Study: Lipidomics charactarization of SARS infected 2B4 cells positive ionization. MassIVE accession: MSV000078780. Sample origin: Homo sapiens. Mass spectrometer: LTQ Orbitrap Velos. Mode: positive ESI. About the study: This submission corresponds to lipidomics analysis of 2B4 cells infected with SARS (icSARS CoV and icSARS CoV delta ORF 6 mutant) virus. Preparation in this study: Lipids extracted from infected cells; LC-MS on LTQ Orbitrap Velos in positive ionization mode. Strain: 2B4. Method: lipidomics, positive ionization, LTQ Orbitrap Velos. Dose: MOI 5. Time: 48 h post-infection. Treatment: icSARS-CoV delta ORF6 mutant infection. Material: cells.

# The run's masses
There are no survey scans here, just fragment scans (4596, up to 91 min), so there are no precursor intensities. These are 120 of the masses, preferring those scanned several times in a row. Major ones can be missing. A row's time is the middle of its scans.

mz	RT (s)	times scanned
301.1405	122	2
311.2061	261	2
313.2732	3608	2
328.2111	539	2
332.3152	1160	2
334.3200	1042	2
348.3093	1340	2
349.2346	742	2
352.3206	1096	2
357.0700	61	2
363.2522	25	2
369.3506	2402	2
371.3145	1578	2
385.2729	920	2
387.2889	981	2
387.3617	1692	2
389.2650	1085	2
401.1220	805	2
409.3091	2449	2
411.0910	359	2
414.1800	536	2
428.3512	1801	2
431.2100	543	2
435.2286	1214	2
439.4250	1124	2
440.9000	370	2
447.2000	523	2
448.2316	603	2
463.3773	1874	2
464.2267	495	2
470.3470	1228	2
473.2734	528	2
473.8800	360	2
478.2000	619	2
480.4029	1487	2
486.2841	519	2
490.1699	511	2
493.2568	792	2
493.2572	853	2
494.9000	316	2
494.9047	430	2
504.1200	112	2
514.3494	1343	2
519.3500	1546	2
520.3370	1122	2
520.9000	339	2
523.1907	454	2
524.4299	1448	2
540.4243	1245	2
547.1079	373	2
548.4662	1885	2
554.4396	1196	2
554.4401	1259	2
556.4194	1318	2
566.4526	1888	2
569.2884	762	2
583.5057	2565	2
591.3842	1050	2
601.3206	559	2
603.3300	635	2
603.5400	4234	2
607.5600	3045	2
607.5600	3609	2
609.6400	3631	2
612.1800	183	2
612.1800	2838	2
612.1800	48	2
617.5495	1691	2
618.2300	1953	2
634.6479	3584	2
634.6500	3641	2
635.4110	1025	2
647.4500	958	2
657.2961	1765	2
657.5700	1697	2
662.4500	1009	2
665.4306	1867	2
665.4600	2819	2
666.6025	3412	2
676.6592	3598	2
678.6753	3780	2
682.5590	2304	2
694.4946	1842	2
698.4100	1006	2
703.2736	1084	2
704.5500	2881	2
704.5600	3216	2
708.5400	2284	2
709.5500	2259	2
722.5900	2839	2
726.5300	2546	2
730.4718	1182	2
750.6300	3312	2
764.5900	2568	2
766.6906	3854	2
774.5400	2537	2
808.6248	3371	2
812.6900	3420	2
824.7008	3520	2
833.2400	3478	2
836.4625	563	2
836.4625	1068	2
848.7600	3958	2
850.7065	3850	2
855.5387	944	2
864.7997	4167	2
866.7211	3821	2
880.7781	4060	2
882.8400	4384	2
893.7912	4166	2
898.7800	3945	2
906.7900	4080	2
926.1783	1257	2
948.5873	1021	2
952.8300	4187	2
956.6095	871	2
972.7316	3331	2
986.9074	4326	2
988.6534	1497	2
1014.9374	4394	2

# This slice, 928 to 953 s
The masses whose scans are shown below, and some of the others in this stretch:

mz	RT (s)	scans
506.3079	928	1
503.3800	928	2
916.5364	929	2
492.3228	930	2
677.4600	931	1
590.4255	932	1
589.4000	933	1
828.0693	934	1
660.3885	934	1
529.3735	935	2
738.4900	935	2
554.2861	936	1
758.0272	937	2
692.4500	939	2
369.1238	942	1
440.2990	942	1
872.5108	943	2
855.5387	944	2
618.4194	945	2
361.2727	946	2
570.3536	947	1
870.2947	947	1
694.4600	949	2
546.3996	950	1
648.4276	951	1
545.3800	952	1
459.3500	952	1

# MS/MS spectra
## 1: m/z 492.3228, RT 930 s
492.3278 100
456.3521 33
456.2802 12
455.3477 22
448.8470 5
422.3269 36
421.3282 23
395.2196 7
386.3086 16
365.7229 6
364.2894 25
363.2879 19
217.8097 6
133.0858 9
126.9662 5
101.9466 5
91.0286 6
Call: Fragments with one fitting formula: 133.0858 C6H13O3+, 91.0286 C5H3N2+. No formula scored well. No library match.

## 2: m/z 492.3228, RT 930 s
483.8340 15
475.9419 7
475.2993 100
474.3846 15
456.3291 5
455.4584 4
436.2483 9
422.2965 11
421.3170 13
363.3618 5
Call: Candidate ion formulas, none certain: C27H46N3O3S+, score 0.52. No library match.

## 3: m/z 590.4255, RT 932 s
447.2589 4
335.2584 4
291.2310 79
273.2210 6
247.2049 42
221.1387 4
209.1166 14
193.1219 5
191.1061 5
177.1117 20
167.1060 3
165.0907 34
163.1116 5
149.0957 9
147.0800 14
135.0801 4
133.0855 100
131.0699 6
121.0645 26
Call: [M+NH4]+ of C31H56O9; a weak lead is CCCCCCCCCc1ccc(OCCOCCOCCOCCOCCOCCOCCOCCO)cc1 or something close to it.
Candidates for C31H56O9 [M+NH4]+, with the chance of each:
- CCCCCCCCCc1ccc(OCCOCCOCCOCCOCCOCCOCCOCCO)cc1 (0.26)
- CCCCCCC(C)(C)c1ccc(OCCOCCOCCOCCOCCOCCOCCOCCO)cc1 (0.06)
- CCC(C)CCC(CC)c1ccc(OCCOCCOCCOCCOCCOCCOCCOCCO)cc1 (0.04)
- CCCCC(CCCC)c1ccc(OCCOCCOCCOCCOCCOCCOCCOCCO)cc1 (0.04)
- CCCCCC(C)(CC)c1ccc(OCCOCCOCCOCCOCCOCCOCCOCCO)cc1 (0.03)
- not listed (0.57)
Peak assignments:
- 291.2310: C19H31O2+
- 273.2210: C19H29O+
- 247.2049: C17H27O+
- 209.1166: C12H17O3+
- 193.1219: C12H17O2+
- 191.1061: C12H15O2+
- 165.0907: C10H13O2+
- 163.1116: C11H15O+
- 149.0957: C10H13O+
- 147.0800: C10H11O+
- 135.0801: C9H11O+
- 131.0699: C6H11O3+
- 121.0645: C8H9O+

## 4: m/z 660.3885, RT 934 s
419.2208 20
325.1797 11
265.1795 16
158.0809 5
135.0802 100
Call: Likely formula C40H50O7 ([M+NH4]+, ion C40H54NO7+).
Candidates for C40H50O7 [M+NH4]+, with the chance of each:
- CCCCOCC(O)COc1ccc(C(C)(C)c2ccc(OCC(O)COc3ccc(C(C)(C)c4ccc(O)cc4)cc3)cc2)cc1 (in silico) (0.17)
- CC(C)COCC(O)COc1ccc(C(C)(C)c2ccc(OCC(O)COc3ccc(C(C)(C)c4ccc(O)cc4)cc3)cc2)cc1 (in silico) (0.03)
- not listed (0.80)
Peak assignments:
- 419.2208: C27H31O4+
- 325.1797: C21H25O3+
- 265.1795: C16H25O3+
- 158.0809: C7H12NO3+
- 135.0802: C9H11O+

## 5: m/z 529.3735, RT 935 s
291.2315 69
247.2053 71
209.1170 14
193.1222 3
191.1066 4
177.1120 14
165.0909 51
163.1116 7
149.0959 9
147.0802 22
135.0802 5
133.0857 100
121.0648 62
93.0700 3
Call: [M+H]+ of C29H52O8; a weak lead is CCCCCCCCCc1ccc(OCCOCCOCCOCCOCCOCCOCCO)cc1 or something close to it.
Candidates for C29H52O8 [M+H]+, with the chance of each:
- CCCCCCCCCc1ccc(OCCOCCOCCOCCOCCOCCOCCO)cc1 (0.38)
- CCCCCCC(C)(C)c1ccc(OCCOCCOCCOCCOCCOCCOCCO)cc1 (0.07)
- CCCCCCCCCc1ccccc1OCCOCCOCCOCCOCCOCCOCCO (0.05)
- not listed (0.50)
Peak assignments:
- 291.2315: C19H31O2+
- 247.2053: C17H27O+
- 209.1170: C12H17O3+
- 165.0909: C10H13O2+
- 163.1116: C11H15O+
- 149.0959: C10H13O+
- 147.0802: C10H11O+
- 135.0802: C9H11O+
- 121.0648: C8H9O+

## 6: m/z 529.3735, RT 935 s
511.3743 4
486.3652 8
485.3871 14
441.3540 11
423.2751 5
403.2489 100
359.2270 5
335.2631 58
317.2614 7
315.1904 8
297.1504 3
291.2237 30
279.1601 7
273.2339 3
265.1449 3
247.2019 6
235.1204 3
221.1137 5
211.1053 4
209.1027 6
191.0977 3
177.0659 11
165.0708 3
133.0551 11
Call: Ion formula C29H53O8+; adduct and structure open. This scan alone may not settle the call. Some main peaks are unassigned, so the spectrum may be mixed.

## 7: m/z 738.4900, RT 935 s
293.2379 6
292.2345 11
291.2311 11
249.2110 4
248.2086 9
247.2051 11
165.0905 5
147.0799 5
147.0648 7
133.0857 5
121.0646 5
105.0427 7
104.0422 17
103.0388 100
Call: Fragments with one fitting formula: 133.0857 C6H13O3+, 103.0388 C4H7O3+. No formula scored well. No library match.

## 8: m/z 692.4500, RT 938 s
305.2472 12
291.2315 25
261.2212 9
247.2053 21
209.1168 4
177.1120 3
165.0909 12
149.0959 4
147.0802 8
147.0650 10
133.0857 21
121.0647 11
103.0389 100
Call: Fragments with one fitting formula: 133.0857 C6H13O3+, 121.0647 C8H9O+, 103.0389 C4H7O3+. Candidate ion formulas, none certain: C42H62NO7+, score 0.43; C35H67NO10P+, score 0.11. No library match.

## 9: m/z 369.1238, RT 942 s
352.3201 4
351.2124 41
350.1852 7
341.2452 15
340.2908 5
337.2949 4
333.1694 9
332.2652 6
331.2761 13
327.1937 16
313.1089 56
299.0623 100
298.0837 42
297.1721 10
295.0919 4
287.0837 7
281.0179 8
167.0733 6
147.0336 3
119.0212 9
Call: Ion formula C21H22O4P+; adduct and structure open. This scan alone may not settle the call.

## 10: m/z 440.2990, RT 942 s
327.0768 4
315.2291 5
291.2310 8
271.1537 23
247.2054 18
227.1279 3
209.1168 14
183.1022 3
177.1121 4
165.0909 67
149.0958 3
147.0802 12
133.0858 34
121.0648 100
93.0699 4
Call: Candidate ion formulas, none certain: C24H42NO6+, score 0.78. If C24H42NO6+: assigned product ions: 291.2310 C19H31O2+, 271.1537 C14H23O5+, 247.2054 C17H27O+, 209.1168 C12H17O3+, 165.0909 C10H13O2+, 147.0802 C10H11O+, 121.0648 C8H9O+. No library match.

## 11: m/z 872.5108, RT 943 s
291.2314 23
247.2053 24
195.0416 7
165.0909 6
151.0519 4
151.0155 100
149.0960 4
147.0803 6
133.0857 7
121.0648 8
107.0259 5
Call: Tentative composition C48H74NO13+. This scan alone may not settle the call. Some main peaks are unassigned, so the spectrum may be mixed.

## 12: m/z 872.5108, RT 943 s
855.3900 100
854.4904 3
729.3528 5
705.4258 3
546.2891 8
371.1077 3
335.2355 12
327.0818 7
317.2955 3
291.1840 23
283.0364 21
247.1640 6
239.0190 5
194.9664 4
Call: Tentative composition C48H74NO13+. This scan alone may not settle the call. Some main peaks are unassigned, so the spectrum may be mixed.

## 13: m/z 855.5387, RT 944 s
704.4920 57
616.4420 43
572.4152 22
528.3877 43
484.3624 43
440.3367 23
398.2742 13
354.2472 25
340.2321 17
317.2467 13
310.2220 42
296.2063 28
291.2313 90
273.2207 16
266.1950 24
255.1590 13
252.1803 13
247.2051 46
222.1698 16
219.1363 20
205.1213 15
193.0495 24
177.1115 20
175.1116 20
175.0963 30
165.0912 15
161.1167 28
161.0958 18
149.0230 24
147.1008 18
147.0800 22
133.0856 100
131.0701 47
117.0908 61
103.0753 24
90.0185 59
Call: Fragments with one fitting formula: 131.0701 C6H11O3+, 117.0908 C6H13O2+, 103.0753 C5H11O2+. No formula scored well. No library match.

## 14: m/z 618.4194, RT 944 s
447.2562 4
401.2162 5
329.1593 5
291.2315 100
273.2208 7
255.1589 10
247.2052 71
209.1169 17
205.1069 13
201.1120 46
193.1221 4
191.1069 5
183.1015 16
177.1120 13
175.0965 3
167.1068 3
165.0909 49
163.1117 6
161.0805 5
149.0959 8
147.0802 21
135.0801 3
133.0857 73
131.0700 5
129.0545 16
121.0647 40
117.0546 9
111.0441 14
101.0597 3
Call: Likely formula C32H56O10 ([M+NH4]+, ion C32H60NO10+).
Candidates for C32H56O10 [M+NH4]+, with the chance of each:
- CCCCCCCCCc1ccc(OCCOCCOCCOCCOCCOCCOCCOCCC(=O)O)cc1 (0.48)
- CCCCCCCCCc1ccc(OCCOCCOCCOCCOCCOCCOCCOCC(=O)OC)cc1 (0.06)
- not listed (0.46)
Peak assignments:
- 401.2162: C20H33O8+
- 329.1593: C16H25O7+
- 291.2315: C19H31O2+
- 273.2208: C19H29O+
- 255.1589: C14H23O4+
- 247.2052: C17H27O+
- 209.1169: C12H17O3+
- 205.1069: C9H17O5+
- 201.1120: C10H17O4+
- 191.1069: C12H15O2+
- 183.1015: C10H15O3+
- 177.1120: C8H17O4+
- 165.0909: C10H13O2+
- 163.1117: C11H15O+
- 161.0805: C7H13O4+
- 149.0959: C10H13O+
- 147.0802: C10H11O+
- 133.0857: C6H13O3+
- 131.0700: C6H11O3+
- 129.0545: C6H9O3+
- 121.0647: C8H9O+
- 117.0546: C5H9O3+
- 111.0441: C6H7O2+

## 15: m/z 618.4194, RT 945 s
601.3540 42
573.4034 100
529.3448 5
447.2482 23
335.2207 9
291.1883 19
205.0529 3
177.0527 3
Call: Tentative composition C32H60NO10+. This scan alone may not settle the call.

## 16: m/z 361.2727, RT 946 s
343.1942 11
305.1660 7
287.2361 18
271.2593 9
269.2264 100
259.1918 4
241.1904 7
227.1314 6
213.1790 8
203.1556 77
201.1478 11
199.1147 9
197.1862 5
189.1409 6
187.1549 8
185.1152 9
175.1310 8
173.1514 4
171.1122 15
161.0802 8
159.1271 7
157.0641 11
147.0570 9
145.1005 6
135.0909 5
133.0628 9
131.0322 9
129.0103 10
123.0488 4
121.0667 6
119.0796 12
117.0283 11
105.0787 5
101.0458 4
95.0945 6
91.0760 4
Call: Likely formula C23H36O3 ([M+H]+, ion C23H37O3+).
Candidates for C23H36O3 [M+H]+, with the chance of each:
- Drostanolone propionate, CCC(=O)OC1CCC2C3CCC4CC(=O)C(C)CC4(C)C3CCC12C (0.46)
- CCC(=O)OC1CCC2(C)C(CCC3C4C(C)CC(=O)C4(C)CCC32)C1 (0.08)
- not listed (0.46)
Peak assignments:
- 287.2361: C20H31O+ (loss of C3H6O2)
- 269.2264: C20H29+ (loss of C3H8O3)
- 201.1478: C11H21O3+
- 157.0641: C11H9O+
- 145.1005: C11H13+
- 91.0760: C4H11O2+

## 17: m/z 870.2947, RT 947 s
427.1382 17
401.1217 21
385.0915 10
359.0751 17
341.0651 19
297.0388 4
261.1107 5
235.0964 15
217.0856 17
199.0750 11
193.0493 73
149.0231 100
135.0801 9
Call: Tentative composition C46H48NO16+.
Peak assignments:
- 427.1382: C23H23O8+
- 401.1217: C21H21O8+
- 385.0915: C20H17O8+
- 359.0751: C18H15O8+
- 341.0651: C18H13O7+
- 261.1107: C15H17O4+
- 235.0964: C13H15O4+
- 217.0856: C13H13O3+
- 199.0750: C13H11O2+
- 193.0493: C10H9O4+
- 149.0231: C8H5O3+
- 135.0801: C9H11O+

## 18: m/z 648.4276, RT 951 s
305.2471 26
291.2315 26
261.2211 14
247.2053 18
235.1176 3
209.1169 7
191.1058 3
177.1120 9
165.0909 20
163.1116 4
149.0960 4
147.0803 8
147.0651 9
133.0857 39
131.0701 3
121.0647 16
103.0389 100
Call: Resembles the [M+NH4]+ spectrum of Nonoxynol-9 (CCCCCCCCCc1ccc(OCCOCCOCCOCCOCCOCCOCCOCCOCCO)cc1, m/z 634.4525); the precursor differs by +O -H2. Formula C33H58O11, [M+NH4]+. The scaffold is a hypothesis.
Peak assignments:
- 291.2315: C19H31O2+
- 247.2053: C17H27O+
- 235.1176: C10H19O6+
- 209.1169: C12H17O3+
- 191.1058: C12H15O2+
- 177.1120: C8H17O4+
- 165.0909: C10H13O2+
- 163.1116: C11H15O+
- 149.0960: C10H13O+
- 147.0803: C10H11O+
- 147.0651: C6H11O4+
- 133.0857: C6H13O3+
- 131.0701: C6H11O3+
- 121.0647: C8H9O+
- 103.0389: C4H7O3+

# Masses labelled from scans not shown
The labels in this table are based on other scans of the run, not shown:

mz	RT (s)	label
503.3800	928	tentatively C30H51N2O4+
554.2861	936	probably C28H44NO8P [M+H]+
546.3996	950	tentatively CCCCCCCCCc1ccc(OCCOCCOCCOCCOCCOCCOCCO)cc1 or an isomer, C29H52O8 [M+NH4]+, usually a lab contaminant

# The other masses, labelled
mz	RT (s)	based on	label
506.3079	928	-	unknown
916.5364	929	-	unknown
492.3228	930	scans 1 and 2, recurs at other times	unknown (perhaps background, or a peak's tail)
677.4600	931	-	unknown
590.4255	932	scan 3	tentatively CCCCCCCCCc1ccc(OCCOCCOCCOCCOCCOCCOCCOCCO)cc1 or an isomer, C31H56O9 [M+NH4]+, usually a lab contaminant
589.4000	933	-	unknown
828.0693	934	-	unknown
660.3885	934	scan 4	probably C40H50O7 [M+NH4]+
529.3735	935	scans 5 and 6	tentatively CCCCCCCCCc1ccc(OCCOCCOCCOCCOCCOCCOCCO)cc1 or an isomer, C29H52O8 [M+H]+, usually a lab contaminant
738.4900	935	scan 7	unknown
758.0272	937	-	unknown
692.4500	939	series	probably an ethoxylated polymer, one of a series 44.026 Da apart in neutral mass
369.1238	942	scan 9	probably C21H22O4P+
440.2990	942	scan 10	unknown
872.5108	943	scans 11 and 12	tentatively C48H74NO13+ (the spectrum may be mixed)
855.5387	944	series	probably an ethoxylated polymer, one of a series 44.026 Da apart in neutral mass
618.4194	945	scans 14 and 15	probably C32H56O10 [M+NH4]+
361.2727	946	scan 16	probably C23H36O3 [M+H]+
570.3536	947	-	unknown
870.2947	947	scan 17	tentatively C46H48NO16+
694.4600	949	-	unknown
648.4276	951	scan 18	probably C33H58O11 [M+NH4]+
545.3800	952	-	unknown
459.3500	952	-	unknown